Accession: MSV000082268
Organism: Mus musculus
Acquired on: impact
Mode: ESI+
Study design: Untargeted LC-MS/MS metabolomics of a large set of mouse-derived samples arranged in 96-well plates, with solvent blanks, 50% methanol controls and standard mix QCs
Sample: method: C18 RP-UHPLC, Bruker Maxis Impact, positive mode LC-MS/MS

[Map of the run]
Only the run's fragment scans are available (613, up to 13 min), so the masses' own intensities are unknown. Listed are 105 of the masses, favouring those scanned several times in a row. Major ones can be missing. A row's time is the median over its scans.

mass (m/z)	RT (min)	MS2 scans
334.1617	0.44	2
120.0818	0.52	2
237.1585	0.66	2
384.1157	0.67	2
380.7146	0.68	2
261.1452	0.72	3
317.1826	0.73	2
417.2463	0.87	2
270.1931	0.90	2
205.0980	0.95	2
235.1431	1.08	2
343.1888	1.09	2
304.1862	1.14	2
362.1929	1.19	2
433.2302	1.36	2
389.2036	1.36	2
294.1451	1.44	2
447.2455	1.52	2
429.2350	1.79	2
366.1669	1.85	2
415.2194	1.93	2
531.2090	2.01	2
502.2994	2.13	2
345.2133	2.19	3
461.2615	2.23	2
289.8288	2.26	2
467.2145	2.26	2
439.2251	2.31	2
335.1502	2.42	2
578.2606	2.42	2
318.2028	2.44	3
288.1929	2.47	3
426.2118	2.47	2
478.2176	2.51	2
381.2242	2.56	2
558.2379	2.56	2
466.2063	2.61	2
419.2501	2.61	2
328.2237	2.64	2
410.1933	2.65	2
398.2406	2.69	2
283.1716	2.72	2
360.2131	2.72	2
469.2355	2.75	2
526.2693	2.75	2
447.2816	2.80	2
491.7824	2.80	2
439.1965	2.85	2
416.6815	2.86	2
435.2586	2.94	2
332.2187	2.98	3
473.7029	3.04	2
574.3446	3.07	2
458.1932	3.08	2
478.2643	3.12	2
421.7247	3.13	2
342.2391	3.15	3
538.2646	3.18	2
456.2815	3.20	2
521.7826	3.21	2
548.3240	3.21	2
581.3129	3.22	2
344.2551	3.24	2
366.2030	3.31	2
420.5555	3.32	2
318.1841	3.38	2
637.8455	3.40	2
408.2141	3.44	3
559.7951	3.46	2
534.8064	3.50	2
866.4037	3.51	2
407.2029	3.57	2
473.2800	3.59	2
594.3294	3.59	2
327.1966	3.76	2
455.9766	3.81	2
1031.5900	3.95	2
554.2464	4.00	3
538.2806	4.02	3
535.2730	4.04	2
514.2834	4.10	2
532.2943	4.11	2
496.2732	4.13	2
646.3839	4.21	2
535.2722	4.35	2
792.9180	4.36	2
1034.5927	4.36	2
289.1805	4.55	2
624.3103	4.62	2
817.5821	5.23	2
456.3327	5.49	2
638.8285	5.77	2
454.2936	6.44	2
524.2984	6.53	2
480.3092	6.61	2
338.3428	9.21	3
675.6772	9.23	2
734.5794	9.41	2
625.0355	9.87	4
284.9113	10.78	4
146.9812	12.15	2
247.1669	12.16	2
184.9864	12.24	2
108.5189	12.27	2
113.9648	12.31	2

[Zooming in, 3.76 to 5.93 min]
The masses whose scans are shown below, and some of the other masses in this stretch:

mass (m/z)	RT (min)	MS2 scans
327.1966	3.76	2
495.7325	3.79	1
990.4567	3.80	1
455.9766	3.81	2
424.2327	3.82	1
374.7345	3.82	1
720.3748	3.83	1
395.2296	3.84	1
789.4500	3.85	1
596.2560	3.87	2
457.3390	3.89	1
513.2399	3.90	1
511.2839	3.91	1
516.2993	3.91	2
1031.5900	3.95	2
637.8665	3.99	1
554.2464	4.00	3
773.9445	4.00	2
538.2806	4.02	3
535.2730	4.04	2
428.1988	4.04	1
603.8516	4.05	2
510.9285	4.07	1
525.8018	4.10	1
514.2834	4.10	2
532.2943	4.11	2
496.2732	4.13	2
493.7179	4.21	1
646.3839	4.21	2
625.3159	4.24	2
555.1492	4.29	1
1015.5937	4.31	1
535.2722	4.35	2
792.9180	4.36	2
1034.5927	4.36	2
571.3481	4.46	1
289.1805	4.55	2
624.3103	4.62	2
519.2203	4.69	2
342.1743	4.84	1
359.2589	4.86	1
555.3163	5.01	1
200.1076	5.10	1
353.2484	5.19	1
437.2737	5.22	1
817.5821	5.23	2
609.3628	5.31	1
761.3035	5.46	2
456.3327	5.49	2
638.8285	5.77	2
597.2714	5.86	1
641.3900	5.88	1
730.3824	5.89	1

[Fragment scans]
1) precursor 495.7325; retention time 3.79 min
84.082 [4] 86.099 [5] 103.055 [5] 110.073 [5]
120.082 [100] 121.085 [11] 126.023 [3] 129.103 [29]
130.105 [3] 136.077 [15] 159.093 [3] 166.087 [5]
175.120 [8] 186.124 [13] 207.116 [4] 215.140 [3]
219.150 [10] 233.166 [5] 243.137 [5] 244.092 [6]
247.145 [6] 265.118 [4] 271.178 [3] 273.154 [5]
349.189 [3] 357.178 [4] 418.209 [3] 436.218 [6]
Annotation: No annotation.

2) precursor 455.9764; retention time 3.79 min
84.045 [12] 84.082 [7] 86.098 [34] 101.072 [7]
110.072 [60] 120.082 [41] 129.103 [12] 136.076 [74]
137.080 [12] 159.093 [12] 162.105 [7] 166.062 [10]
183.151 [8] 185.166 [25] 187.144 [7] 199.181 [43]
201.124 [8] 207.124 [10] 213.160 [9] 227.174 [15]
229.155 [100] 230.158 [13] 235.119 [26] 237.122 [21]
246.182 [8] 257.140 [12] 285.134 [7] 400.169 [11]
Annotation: Small ions: 84.045 C4H6NO+.

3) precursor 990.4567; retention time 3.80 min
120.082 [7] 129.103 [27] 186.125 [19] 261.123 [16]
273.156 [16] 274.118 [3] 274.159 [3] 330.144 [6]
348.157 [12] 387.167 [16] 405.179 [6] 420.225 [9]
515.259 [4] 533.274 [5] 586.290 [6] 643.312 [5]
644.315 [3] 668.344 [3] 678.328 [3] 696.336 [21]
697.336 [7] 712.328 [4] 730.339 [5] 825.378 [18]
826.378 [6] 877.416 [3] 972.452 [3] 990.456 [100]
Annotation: Tentative composition C48H64N9O14+.
Fragment ions: m/z 186.125 C8H16N3O2+; m/z 274.118 C10H12N9O+; m/z 972.452 C48H62N9O13+ (loss of H2O); m/z 990.456 precursor

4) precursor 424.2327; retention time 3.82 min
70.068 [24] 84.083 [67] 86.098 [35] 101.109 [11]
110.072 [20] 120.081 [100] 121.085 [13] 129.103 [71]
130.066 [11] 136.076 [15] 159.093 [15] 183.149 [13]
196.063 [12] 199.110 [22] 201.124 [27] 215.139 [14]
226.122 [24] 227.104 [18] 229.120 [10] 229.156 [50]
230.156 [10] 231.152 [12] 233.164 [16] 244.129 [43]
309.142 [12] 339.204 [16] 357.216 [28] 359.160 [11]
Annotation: Small ions: 130.066 C9H8N+.

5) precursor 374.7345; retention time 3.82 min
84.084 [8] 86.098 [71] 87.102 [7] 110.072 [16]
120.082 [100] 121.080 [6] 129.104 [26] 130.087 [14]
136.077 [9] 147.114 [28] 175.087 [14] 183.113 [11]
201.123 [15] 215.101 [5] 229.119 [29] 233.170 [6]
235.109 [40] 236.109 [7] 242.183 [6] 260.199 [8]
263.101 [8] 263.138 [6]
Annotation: Small ions: 130.087 C6H12NO2+.

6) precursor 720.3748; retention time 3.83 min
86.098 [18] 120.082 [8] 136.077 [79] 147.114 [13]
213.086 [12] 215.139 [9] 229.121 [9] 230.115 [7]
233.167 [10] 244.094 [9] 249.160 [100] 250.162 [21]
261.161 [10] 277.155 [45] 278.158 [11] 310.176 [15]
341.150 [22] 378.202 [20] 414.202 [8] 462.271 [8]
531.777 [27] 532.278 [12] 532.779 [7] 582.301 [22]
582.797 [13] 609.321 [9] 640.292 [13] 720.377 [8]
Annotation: Small ions: 147.114 C6H15N2O2+.

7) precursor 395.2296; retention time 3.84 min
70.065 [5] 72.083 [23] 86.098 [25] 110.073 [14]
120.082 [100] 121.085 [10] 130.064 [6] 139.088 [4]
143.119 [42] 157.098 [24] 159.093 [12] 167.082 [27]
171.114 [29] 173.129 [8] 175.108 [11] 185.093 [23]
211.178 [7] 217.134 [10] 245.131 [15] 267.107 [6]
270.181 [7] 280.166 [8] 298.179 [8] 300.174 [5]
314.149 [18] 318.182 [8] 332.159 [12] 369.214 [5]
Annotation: Small ions: 157.098 C7H13N2O2+, 143.119 C7H15N2O+, 70.065 C4H8N+.

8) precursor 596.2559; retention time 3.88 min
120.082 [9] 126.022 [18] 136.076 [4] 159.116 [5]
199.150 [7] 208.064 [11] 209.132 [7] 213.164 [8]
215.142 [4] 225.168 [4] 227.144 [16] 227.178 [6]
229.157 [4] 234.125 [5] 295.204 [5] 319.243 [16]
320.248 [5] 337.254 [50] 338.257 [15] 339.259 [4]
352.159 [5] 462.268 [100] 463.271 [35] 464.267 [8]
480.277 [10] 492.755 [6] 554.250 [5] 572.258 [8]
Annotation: Tentatively 3-Sulfocholyltaurine, CC(CCC(=O)NCCS(=O)(=O)O)C1CCC2C3C(O)CC4CC(OS(=O)(=O)O)CCC4(C)C3CC(O)C12C or a related isomer (C26H45NO10S2, [M+H]+). Likely class: Steroids and steroid derivatives.
Fragment ions: m/z 126.022 C2H8NO3S+; m/z 199.150 C15H19+; m/z 208.064 C7H14NO4S+; m/z 209.132 C16H17+; m/z 213.164 C16H21+; m/z 227.144 C16H19O+; m/z 319.243 C24H31+; m/z 337.254 C24H33O+; m/z 352.159 C18H26NO4S+; m/z 464.267 C25H38NO7+; m/z 554.250 C24H44NO9S2+ (loss of C2H2O)
Ranked candidates for C26H45NO10S2 [M+H]+: 40% 3-Sulfocholyltaurine, CC(CCC(=O)NCCS(=O)(=O)O)C1CCC2C3C(O)CC4CC(OS(=O)(=O)O)CCC4(C)C3CC(O)C12C; 13% CC(CCC(=O)NCCS(=O)(=O)O)C1CCC2C3C(OS(=O)(=O)O)CC4CC(O)CCC4(C)C3CC(O)C12C; 6% CC(CCC(=O)NCCS(=O)(=O)O)C1CCC2C3C(OS(=O)(=O)O)C(O)C4CC(O)CCC4(C)C3CCC12C; 41% other

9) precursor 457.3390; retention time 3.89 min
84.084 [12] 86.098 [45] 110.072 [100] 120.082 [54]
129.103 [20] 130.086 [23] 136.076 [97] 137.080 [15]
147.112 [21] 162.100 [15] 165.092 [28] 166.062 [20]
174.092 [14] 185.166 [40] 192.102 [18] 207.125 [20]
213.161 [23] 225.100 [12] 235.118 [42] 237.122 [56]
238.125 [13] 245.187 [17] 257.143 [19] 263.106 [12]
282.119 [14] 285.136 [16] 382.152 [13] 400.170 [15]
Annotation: Ion C23H45N4O5+, likely [M+H]+ of C23H44N4O5; structure open. This scan alone may not settle the call.
Fragment ions: m/z 110.072 C5H8N3+; m/z 130.086 C6H12NO2+; m/z 165.092 C10H13O2+; m/z 166.062 C7H8N3O2+; m/z 174.092 C11H12NO+; m/z 185.166 C10H21N2O+; m/z 207.125 C10H15N4O+; m/z 213.161 C11H21N2O2+; m/z 245.187 C12H25N2O3+

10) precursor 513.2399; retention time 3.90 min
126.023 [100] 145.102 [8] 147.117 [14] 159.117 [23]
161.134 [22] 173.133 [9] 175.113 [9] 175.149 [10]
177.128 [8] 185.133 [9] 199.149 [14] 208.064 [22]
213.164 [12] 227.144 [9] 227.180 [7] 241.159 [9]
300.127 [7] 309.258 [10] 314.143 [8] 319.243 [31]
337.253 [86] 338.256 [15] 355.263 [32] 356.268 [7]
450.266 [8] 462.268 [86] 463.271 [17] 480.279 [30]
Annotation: Small ions: 173.133 C13H17+, 161.134 C12H17+, 159.117 C12H15+, 147.117 C11H15+, 145.102 C11H13+.

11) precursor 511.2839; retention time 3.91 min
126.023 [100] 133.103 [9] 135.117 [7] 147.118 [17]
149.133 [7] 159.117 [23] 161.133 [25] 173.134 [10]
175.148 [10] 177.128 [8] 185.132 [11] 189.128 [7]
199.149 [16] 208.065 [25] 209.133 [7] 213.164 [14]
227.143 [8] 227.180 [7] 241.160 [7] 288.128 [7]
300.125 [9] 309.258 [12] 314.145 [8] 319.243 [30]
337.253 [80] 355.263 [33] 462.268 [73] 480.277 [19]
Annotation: Small ions: 173.134 C13H17+, 161.133 C12H17+, 159.117 C12H15+, 149.133 C11H17+, 147.118 C11H15+, 135.117 C10H15+.

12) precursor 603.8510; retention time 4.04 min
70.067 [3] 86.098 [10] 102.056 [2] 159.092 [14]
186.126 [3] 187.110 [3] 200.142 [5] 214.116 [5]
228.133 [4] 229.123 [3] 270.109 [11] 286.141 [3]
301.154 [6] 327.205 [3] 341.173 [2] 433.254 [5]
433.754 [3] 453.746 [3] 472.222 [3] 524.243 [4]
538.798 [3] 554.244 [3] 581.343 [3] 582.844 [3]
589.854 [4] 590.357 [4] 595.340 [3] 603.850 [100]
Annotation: Small ions: 159.092 C10H11N2+. Commonly read as 159.092 (tryptophan immonium), though other structures fit.

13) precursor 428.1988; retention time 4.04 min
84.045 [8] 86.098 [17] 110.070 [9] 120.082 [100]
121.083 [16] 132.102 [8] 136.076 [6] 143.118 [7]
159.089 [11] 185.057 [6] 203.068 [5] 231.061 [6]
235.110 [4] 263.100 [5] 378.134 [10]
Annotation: Small ions: 84.045 C4H6NO+.

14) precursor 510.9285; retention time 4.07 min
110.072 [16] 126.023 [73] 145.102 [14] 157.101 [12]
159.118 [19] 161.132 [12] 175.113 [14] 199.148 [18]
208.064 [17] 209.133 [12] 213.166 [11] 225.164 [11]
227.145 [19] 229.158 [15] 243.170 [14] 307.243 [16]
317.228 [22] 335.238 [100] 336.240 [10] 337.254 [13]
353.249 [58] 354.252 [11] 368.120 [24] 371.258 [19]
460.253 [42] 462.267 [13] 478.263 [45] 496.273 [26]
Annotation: Small ions: 159.118 C12H15+, 157.101 C12H13+, 145.102 C11H13+, 110.072 C5H8N3+. Commonly read as 110.072 (histidine immonium), though other structures fit.

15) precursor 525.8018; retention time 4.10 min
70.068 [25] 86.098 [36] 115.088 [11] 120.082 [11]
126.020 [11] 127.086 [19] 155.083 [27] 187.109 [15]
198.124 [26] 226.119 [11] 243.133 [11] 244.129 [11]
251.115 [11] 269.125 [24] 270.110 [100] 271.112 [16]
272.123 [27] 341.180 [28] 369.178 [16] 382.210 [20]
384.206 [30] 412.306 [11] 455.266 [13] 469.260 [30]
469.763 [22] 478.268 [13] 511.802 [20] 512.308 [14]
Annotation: Small ions: 126.020 C5H4NO3+, 115.088 C5H11N2O+.

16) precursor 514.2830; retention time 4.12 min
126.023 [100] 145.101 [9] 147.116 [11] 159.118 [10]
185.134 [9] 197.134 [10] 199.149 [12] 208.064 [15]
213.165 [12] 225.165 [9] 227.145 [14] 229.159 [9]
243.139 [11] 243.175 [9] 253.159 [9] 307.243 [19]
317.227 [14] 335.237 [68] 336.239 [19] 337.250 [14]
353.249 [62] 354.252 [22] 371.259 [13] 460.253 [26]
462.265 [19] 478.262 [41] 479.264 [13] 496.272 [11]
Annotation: Tentatively 7-oxo-taurodeoxycholate, CC(CCC(=O)NCCS(=O)(=O)O)C1CCC2C3C(=O)CC4CC(O)CCC4(C)C3CC(O)C12C (C26H43NO7S, [M+H]+). Likely class: Steroids and steroid derivatives.
Fragment ions: m/z 126.023 C2H8NO3S+; m/z 145.101 C11H13+; m/z 147.116 C11H15+; m/z 159.118 C12H15+; m/z 185.134 C14H17+; m/z 197.134 C15H17+; m/z 199.149 C15H19+; m/z 208.064 C7H14NO4S+; m/z 213.165 C16H21+; m/z 225.165 C17H21+; m/z 227.145 C16H19O+; m/z 229.159 C16H21O+; m/z 243.139 C16H19O2+; m/z 243.175 C17H23O+; m/z 253.159 C18H21O+; m/z 307.243 C23H31+; m/z 317.227 C24H29+; m/z 335.237 C24H31O+; m/z 353.249 C24H33O2+; m/z 371.259 C24H35O3+; m/z 460.253 C26H38NO4S+ (loss of 3 H2O); m/z 478.262 C26H40NO5S+ (loss of 2 H2O); m/z 496.272 C26H42NO6S+ (loss of H2O)
Ranked candidates for C26H43NO7S [M+H]+: 68% 7-oxo-taurodeoxycholate, CC(CCC(=O)NCCS(=O)(=O)O)C1CCC2C3C(=O)CC4CC(O)CCC4(C)C3CC(O)C12C; 32% other

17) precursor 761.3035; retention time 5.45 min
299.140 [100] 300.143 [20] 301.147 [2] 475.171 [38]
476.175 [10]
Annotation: Tentatively Bilirubin glucuronide, C=CC1=C(C)C(=Cc2[nH]c(Cc3[nH]c(C=C4NC(=O)C(C)=C4C=C)c(C)c3CCC(=O)O)c(CCC(=O)OC3OC(C(=O)O)C(O)C(O)C3O)c2C)NC1=O or a related isomer (C39H44N4O12, [M+H]+).
Fragment ions: m/z 299.140 C17H19N2O3+; m/z 475.171 C23H27N2O9+
Ranked candidates for C39H44N4O12 [M+H]+: 23% Bilirubin glucuronide, C=CC1=C(C)C(=Cc2[nH]c(Cc3[nH]c(C=C4NC(=O)C(C)=C4C=C)c(C)c3CCC(=O)O)c(CCC(=O)OC3OC(C(=O)O)C(O)C(O)C3O)c2C)NC1=O; 21% mono(glucosyluronic acid)bilirubin, C=CC1=C(C)C(=Cc2[nH]c(Cc3[nH]c(C=C4NC(=O)C(C)=C4C=C)c(C)c3CCC(=O)OC3OC(C(=O)O)C(O)C(O)C3O)c(CCC(=O)O)c2C)NC1=O; 3% C=CC1=C(C)C(=Cc2[nH]c(Cc3[nH]c(C=C4NC(=O)C(C)=C4C=C)c(C)c3CCC(=O)O)c(CCC(=O)OC3C(O)C(O)OC(C(=O)O)C3O)c2C)NC1=O; 3% C=CC1=C(C)C(=Cc2[nH]c(Cc3[nH]c(C=C4NC(=O)C(C)=C4C=C)c(C)c3CCC(=O)O)c(CCC(=O)OC3C(O)OC(C(=O)O)C(O)C3O)c2C)NC1=O; 50% other

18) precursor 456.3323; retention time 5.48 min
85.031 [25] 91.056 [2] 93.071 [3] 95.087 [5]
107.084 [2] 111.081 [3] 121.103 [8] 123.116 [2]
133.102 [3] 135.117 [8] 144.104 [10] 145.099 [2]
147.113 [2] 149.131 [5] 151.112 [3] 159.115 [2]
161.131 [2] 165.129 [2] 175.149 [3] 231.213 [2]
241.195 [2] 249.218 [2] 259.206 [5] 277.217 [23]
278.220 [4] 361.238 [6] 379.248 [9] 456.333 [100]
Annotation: Tentative composition C25H46NO6+.

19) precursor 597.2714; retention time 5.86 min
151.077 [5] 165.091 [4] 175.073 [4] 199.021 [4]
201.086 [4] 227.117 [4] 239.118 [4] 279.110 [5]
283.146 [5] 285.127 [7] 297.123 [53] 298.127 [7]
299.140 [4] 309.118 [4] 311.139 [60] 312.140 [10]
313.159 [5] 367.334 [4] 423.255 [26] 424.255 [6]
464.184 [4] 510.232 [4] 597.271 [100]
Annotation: Ion C34H37N4O6+, likely [M+H]+ of C34H36N4O6; structure open. Likely class: Tetrapyrroles and derivatives.
Fragment ions: m/z 151.077 C9H11O2+; m/z 165.091 C10H13O2+; m/z 175.073 C6H11N2O4+; m/z 239.118 C15H15N2O+; m/z 279.110 C12H15N4O4+; m/z 283.146 C17H19N2O2+; m/z 297.123 C14H19NO6+•; m/z 299.140 C17H19N2O3+; m/z 311.139 C18H19N2O3+; m/z 313.159 C23H21O+; m/z 464.184 C25H26N3O6+; m/z 510.232 C32H32NO5+ (loss of C2H5N3O); m/z 597.271 precursor
Ranked candidates for C34H36N4O6 [M+H]+: 7% C=CC1=C(C)C(C=c2[nH]c(=Cc3[nH]c(C=C4NC(=O)C(C)=C4C=C)c(C)c3CCC(=O)OC)c(CCC(=O)O)c2C)=NC1=O (in silico); 5% C=CC1=C(C)C(C=c2[nH]c(=Cc3[nH]c(C=C4NC(=O)C(C)=C4C=C)c(C)c3CCC(=O)O)c(CCC(=O)OC)c2C)=NC1=O (in silico); 88% other

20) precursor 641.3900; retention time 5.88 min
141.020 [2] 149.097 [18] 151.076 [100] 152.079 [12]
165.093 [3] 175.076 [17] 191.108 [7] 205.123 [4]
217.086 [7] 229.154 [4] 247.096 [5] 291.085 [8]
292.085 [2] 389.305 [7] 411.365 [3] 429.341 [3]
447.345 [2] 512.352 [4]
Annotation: Ion C34H57O11+, likely [M+H]+ of C34H56O11; structure open.
Fragment ions: m/z 149.097 C10H13O+; m/z 151.076 C9H11O2+; m/z 175.076 C11H11O2+; m/z 191.108 C12H15O2+; m/z 205.123 C13H17O2+; m/z 217.086 C13H13O3+; m/z 389.305 C25H41O3+

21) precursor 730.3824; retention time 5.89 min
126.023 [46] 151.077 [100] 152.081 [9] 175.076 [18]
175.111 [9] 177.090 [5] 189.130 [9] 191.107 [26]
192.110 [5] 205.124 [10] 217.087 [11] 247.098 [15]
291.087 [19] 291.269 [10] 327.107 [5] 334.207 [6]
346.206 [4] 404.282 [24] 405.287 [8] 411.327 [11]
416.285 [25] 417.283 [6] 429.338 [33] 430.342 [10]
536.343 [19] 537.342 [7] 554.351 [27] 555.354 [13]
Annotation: Ion C36H60NO12S+, likely [M+H]+ of C36H59NO12S; structure open.
Fragment ions: m/z 126.023 C2H8NO3S+; m/z 151.077 C9H11O2+; m/z 175.076 C11H11O2+; m/z 191.107 C12H15O2+; m/z 205.124 C13H17O2+; m/z 217.087 C13H13O3+; m/z 247.098 C14H15O4+; m/z 291.087 C15H15O6+; m/z 291.269 C20H35O+; m/z 334.207 C16H32NO4S+; m/z 404.282 C24H38NO4+; m/z 411.327 C28H43O2+; m/z 416.285 C22H42NO4S+; m/z 417.283 C26H41O2S+; m/z 429.338 C28H45O3+
Ranked candidates for C36H59NO12S [M+H]+: 17% Cc1c(OC2OC(C(=O)O)C(O)C(O)C2O)cc2c(c1C)OC(C)(CCCC(C)CCCC(C)CCCC(C)C(=O)NCCS(=O)(=O)O)CC2 (in silico); 83% other

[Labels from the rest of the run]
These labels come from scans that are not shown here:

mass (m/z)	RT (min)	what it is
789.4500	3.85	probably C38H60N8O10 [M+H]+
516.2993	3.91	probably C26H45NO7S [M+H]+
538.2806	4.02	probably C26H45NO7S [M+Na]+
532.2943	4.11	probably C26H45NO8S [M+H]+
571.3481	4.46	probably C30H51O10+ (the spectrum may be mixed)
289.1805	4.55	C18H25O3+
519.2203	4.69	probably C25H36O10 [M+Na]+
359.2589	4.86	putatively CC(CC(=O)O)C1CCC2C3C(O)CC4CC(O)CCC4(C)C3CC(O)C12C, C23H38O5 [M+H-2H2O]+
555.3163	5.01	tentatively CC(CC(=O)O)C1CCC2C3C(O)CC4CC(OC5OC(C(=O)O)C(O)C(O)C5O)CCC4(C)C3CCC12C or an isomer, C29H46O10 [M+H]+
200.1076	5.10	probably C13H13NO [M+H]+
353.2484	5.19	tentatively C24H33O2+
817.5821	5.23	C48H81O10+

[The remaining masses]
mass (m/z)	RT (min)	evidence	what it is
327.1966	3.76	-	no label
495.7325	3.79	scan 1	no label
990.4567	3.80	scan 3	tentatively C48H64N9O14+
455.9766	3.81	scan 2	no label
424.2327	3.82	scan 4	no label
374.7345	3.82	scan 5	no label
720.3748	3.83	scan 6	no label
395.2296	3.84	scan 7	no label
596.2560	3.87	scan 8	tentatively 3-Sulfocholyltaurine or an isomer, C26H45NO10S2 [M+H]+
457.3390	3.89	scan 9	probably C23H44N4O5 [M+H]+
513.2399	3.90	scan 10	no label
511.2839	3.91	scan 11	no label
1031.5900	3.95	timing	probably [2M+H]+ of the molecule that gives 516.2993 (C26H45NO7S)
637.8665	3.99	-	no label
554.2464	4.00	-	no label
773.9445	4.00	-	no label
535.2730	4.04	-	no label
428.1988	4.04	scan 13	no label
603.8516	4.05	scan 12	no label
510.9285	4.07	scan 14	no label
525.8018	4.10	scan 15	no label
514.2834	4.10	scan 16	tentatively 7-oxo-taurodeoxycholate, C26H43NO7S [M+H]+
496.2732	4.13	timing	probably [M+H-H2O]+ of the molecule that gives 514.2834 (tentatively 7-oxo-taurodeoxycholate)
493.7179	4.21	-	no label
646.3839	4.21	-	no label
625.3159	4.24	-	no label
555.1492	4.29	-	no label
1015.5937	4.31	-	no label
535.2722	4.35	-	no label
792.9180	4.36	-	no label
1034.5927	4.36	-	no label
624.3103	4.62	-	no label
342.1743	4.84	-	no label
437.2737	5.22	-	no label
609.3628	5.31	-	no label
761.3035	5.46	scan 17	tentatively Bilirubin glucuronide or an isomer, C39H44N4O12 [M+H]+
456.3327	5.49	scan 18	tentatively C25H46NO6+
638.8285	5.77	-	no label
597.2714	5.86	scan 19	probably C34H36N4O6 [M+H]+
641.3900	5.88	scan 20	probably C34H56O11 [M+H]+
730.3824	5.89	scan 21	probably C36H59NO12S [M+H]+

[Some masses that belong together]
- At 3.91 min, 2 masses probably come from one molecule, C26H45NO7S: 516.2993 [M+H]+ and 1031.5900 [2M+H]+.
- At 4.10 min, 2 masses probably come from one molecule, tentatively 7-oxo-taurodeoxycholate (C26H43NO7S): 514.2834 [M+H]+ and 496.2732 [M+H-H2O]+.